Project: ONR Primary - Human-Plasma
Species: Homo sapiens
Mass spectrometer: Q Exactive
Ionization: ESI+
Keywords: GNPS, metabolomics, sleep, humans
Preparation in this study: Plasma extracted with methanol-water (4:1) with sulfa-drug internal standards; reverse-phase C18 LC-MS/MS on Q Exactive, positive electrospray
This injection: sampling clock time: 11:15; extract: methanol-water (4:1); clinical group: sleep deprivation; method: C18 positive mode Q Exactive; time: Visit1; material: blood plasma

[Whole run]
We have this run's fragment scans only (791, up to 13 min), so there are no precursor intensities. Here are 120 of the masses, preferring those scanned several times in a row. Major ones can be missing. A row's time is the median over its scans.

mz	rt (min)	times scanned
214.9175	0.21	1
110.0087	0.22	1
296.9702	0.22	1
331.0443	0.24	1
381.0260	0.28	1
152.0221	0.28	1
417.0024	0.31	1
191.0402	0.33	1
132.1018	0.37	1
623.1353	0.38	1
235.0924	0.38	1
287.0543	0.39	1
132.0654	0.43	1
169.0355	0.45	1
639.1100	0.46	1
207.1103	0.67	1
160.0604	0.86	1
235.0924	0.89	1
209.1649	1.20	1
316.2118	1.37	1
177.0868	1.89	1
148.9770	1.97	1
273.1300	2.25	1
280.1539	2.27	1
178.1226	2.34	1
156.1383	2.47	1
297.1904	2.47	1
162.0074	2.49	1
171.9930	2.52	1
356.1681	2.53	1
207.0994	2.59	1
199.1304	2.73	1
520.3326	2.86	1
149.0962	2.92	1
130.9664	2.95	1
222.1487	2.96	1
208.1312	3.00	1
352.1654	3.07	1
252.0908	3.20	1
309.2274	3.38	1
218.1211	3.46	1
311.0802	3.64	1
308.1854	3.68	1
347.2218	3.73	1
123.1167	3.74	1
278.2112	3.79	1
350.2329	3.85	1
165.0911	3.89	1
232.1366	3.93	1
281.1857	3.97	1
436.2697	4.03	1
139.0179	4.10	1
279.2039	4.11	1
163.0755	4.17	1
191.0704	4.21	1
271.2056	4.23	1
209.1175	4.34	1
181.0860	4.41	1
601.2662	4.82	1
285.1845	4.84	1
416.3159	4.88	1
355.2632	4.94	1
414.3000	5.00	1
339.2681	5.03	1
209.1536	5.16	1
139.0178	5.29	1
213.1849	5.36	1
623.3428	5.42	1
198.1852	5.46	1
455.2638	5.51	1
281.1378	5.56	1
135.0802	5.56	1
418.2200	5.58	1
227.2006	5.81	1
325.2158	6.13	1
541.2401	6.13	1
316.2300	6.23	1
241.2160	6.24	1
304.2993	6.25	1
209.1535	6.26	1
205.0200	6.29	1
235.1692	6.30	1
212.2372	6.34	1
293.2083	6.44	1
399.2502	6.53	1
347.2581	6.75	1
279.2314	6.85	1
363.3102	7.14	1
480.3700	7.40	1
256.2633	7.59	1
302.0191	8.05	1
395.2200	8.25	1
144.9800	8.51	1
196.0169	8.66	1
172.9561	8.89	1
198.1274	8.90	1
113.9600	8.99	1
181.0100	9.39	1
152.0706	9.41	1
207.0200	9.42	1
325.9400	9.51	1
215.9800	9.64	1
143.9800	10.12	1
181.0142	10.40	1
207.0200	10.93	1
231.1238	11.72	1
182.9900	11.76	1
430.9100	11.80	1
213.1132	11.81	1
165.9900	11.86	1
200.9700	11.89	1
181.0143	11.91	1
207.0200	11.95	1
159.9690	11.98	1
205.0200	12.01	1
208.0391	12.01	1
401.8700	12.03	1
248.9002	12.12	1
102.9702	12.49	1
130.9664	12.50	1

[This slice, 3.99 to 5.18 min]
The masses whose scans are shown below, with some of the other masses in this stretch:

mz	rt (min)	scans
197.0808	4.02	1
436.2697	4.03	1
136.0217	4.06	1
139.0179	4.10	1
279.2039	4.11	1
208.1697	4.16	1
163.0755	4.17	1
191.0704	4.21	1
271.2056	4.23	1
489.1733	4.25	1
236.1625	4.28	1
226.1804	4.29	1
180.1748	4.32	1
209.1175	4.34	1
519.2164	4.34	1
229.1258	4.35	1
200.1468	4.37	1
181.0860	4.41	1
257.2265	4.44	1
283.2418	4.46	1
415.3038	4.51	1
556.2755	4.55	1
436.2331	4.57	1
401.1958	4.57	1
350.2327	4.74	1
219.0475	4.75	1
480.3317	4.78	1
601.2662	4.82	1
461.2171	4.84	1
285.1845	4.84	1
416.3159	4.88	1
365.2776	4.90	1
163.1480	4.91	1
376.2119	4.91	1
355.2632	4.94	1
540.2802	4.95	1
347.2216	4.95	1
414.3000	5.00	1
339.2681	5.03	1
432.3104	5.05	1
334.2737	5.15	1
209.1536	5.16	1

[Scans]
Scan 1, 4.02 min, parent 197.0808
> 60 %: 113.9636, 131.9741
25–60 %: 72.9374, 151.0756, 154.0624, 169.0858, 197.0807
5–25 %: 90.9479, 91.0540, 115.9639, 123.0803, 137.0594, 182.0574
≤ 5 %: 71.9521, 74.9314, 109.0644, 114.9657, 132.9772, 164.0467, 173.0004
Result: Neutral losses: CO to 169.0858, CH2O2 to 151.0756, C2H2O3 to 123.0803. Fragments: 169.0858 C9H13O3+, 151.0756 C9H11O2+, 137.0594 C8H9O2+, 123.0803 C8H11O+, 91.0540 C7H7+. C10H13O4+; most likely C10H12O4 as [M+H]+. No structure assigned. Much of the strong signal is not assigned to this ion.

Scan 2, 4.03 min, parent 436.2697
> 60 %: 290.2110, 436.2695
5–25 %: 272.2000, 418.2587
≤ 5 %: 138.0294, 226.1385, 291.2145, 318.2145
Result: Neutral losses: H2O to 418.2587, C6H10O4 to 290.2110. Fragments: 418.2587 C24H36NO5+, 290.2110 C18H28NO2+, 272.2000 C18H26NO+. C24H38NO6+; most likely C24H37NO6 as [M+H]+. No structure assigned.

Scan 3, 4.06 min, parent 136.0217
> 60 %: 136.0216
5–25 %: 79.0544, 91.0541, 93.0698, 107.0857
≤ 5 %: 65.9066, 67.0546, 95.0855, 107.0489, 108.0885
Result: Tentative composition C7H6NS+.

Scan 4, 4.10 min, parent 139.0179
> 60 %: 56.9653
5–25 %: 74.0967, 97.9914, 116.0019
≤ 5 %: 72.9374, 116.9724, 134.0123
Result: Likely inorganic or metal-containing ion.

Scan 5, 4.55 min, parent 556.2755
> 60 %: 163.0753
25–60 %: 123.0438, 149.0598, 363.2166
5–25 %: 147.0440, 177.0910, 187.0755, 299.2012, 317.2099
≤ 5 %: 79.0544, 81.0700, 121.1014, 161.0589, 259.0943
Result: Assigned ions: 363.2166 C21H31O5+, 317.2099 C20H29O3+, 177.0910 C11H13O2+, 163.0753 C10H11O2+, 149.0598 C9H9O2+, 123.0438 C7H7O2+. C27H42NO11+; most likely C27H38O11 as [M+NH4]+. No structure assigned.

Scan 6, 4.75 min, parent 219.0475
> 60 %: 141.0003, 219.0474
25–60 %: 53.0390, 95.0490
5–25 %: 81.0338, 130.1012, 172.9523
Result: Peaks explained: 141.0003 C6H5O2S+, 95.0490 C6H7O+, 81.0338 C5H5O+, 53.0390 C4H5+. Ion formula C12H11O2S+; adduct and structure open. Likely class: Benzene and substituted derivatives.

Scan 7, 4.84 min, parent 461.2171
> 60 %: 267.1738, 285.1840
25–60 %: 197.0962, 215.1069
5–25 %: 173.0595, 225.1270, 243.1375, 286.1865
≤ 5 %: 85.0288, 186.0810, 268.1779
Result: Peaks explained: 285.1840 C19H25O2+, 267.1738 C19H23O+, 215.1069 C14H15O2+. C25H33O8+; most likely C25H32O8 as [M+H]+. No structure assigned.

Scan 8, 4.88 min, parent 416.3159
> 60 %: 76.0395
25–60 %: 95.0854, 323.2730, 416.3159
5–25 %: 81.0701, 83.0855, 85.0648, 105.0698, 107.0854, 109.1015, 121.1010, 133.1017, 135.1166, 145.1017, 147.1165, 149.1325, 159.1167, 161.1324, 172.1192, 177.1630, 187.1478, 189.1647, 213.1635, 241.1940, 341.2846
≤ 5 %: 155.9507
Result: Assigned ions: 323.2730 C24H35+, 95.0854 C7H11+, 76.0395 C2H6NO2+. Ion formula C26H42NO3+; adduct and structure open. Likely class: Steroids and steroid derivatives.

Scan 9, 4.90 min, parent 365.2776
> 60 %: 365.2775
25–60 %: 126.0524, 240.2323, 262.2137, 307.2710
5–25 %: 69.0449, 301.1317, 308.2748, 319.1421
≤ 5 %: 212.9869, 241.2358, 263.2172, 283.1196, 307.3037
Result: Fragments: 307.2710 C17H36N2NaO+, 262.2137 C15H29NNaO+, 240.2323 C15H30NO+, 126.0524 C4H9NNaO2+. [M+Na]+ of C19H38N2O3: Lauramidopropyl betaine, CCCCCCCCCCCC(=O)NCCC[N+](C)(C)CC(=O)[O-], or an isomer much like it. Likely class: Carboxylic acids and derivatives.

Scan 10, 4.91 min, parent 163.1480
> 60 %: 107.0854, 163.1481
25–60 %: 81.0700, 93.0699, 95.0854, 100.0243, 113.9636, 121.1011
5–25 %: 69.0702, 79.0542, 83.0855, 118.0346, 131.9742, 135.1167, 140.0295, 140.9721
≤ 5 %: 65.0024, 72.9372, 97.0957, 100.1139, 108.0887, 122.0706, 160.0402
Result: Fragment formulas: 121.1011 C9H13+, 107.0854 C8H11+, 93.0699 C7H9+. Ion formula C12H19+; adduct and structure open.

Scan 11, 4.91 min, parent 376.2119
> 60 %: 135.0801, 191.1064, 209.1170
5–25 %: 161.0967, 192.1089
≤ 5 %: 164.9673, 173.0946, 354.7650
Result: Bisphenol A (2,3-dihydroxypropyl) glycidyl ether, C21H26O5, [M+NH4]+, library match (level 2). SMILES OC(CO)COc1ccc(C(C)(C)c2ccc(OCC3CO3)cc2)cc1

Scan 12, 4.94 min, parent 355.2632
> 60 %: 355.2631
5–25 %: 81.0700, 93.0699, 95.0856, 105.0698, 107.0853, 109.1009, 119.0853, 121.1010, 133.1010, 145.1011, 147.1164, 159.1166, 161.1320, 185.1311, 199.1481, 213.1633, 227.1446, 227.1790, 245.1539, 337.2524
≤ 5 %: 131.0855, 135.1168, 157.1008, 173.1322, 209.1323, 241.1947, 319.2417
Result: Ion formula C24H35O2+; adduct and structure open. Likely class: Steroids and steroid derivatives.

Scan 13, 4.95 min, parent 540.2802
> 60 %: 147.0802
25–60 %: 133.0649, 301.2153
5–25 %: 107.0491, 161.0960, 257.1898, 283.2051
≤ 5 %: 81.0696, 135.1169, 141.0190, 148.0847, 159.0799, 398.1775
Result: Assigned product ions: 301.2153 C20H29O2+, 147.0802 C10H11O+, 133.0649 C9H9O+, 107.0491 C7H7O+. Precursor ion composition C27H42NO10+; no structure assigned.

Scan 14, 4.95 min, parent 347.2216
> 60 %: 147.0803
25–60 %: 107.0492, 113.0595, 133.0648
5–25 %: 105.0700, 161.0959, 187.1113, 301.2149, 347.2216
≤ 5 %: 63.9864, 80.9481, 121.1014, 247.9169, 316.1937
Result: Fragment formulas: 147.0803 C10H11O+, 133.0648 C9H9O+. C21H31O4+; most likely C21H30O4 as [M+H]+. No structure assigned.

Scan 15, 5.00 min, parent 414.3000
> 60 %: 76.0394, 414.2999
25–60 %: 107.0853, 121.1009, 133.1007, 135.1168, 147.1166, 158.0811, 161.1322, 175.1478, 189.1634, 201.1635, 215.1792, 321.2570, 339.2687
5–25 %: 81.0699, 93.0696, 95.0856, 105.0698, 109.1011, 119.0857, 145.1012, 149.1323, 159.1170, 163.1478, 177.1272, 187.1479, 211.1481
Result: Assigned product ions: 339.2687 C24H35O+, 321.2570 C24H33+, 215.1792 C16H23+, 201.1635 C15H21+, 158.0811 C7H12NO3+, 76.0394 C2H6NO2+. Ion formula C26H40NO3+; adduct and structure open. Likely class: Steroids and steroid derivatives.

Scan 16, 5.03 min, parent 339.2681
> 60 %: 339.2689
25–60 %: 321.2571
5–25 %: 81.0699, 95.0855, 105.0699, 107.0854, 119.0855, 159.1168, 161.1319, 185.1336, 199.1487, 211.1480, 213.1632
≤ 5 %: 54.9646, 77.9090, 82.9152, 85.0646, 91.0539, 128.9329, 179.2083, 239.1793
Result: Fragment formulas: 321.2571 C24H33+, 213.1632 C16H21+, 211.1480 C16H19+. Ion formula C24H35O+; adduct and structure open. Likely class: Steroids and steroid derivatives.
Chance of each structure for C24H38O3 [M+H-2H2O]+:
  CC(CCC=O)C1CCC2C3C(=O)CC4CC(O)CCC4(C)C3CCC12C 24%
  CC(CCC=O)C1CCC2C3CCC4CC(O)CCC4(C)C3CC(=O)C12C 24%
  CC1CCC(=O)OC2CC3C(CCC4CC(O)CCC43C)C3CCC1C23C 10%
  CC(CCC(=O)O)C1CCC2C3C(=O)CC4CCCCC4(C)C3CCC12C 4%
  something else 38%

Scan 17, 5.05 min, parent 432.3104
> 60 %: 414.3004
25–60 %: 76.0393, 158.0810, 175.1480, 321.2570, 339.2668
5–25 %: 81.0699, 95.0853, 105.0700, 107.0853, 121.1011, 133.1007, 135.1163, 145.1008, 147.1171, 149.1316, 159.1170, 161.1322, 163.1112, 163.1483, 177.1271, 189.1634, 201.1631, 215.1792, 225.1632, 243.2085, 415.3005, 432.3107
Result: Peaks explained: 414.3004 C26H40NO3+, 76.0393 C2H6NO2+. Putatively Glycoursodeoxycholic acid (C26H43NO5, [M+H-H2O]+): CC(CCC(=O)NCC(=O)O)C1CCC2C3C(O)CC4CC(O)CCC4(C)C3CCC12C. Belongs to Lipids and lipid-like molecules > Steroids and steroid derivatives.

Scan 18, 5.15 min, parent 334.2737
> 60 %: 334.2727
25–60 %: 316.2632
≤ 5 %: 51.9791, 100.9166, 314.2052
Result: Ion formula C21H36NO2+; adduct and structure open.
Chance of each structure for C21H35NO2 [M+H]+:
  Preubetain H, CC(O)CCCCCCCC1CC(O)C(Cc2ccccc2)N1C 7%
  CC(O)C1CCC2C3CCC4N(C)C(=O)CCC4(C)C3CCC12C 5%
  Preubetain I, CCC(O)CCCCCCC1CC(O)C(Cc2ccccc2)N1C 4%
  something else 84%

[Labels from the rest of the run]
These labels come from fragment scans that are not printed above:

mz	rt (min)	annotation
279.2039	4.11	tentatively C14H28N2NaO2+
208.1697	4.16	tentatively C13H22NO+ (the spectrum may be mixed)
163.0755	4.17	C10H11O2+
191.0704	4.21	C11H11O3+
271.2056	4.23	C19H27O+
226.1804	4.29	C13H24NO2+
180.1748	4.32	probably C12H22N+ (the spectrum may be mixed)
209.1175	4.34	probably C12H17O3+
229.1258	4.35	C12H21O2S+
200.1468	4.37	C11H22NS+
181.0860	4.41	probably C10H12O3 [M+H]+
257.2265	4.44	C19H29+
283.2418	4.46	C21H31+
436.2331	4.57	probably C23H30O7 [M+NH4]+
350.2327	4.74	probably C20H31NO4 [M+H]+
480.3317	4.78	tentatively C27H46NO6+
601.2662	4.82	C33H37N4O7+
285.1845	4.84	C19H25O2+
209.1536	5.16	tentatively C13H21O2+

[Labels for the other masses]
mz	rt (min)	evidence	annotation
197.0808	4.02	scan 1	probably C10H12O4 [M+H]+ (the spectrum may be mixed)
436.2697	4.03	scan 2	probably C24H37NO6 [M+H]+
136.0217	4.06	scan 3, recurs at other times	tentatively C7H6NS+ (perhaps background, or a peak's tail)
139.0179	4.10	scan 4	probably an inorganic or metal-containing ion
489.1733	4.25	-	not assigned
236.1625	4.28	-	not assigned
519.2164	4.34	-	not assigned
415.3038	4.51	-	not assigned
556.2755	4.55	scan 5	probably C27H38O11 [M+NH4]+
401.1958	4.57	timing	probably [M+H-H2O]+ of the molecule that gives 436.2331 (C23H30O7)
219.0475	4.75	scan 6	C12H11O2S+
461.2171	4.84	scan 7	probably C25H32O8 [M+H]+
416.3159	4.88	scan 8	C26H42NO3+
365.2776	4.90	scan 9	Lauramidopropyl betaine or an isomer, C19H38N2O3 [M+Na]+, usually a lab contaminant
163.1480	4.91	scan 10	C12H19+
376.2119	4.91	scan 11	putatively Bisphenol A (2,3-dihydroxypropyl) glycidyl ether, C21H26O5 [M+NH4]+, usually a lab contaminant
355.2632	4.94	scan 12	C24H35O2+
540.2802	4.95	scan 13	C27H42NO10+
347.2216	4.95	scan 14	probably C21H30O4 [M+H]+
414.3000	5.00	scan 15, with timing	probably [M+H-2H2O]+ of the molecule that gives 432.3104 (putatively Glycoursodeoxycholic acid)
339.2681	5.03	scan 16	C24H35O+
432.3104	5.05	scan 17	putatively Glycoursodeoxycholic acid, C26H43NO5 [M+H-H2O]+
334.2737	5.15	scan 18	C21H36NO2+

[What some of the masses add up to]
- At 4.57 min, 2 masses probably come from one molecule, C23H30O7: 436.2331 [M+NH4]+ and 401.1958 [M+H-H2O]+.
- At 5.05 min, 2 masses probably come from one molecule, putatively Glycoursodeoxycholic acid (C26H43NO5): 432.3104 [M+H-H2O]+ and 414.3000 [M+H-2H2O]+.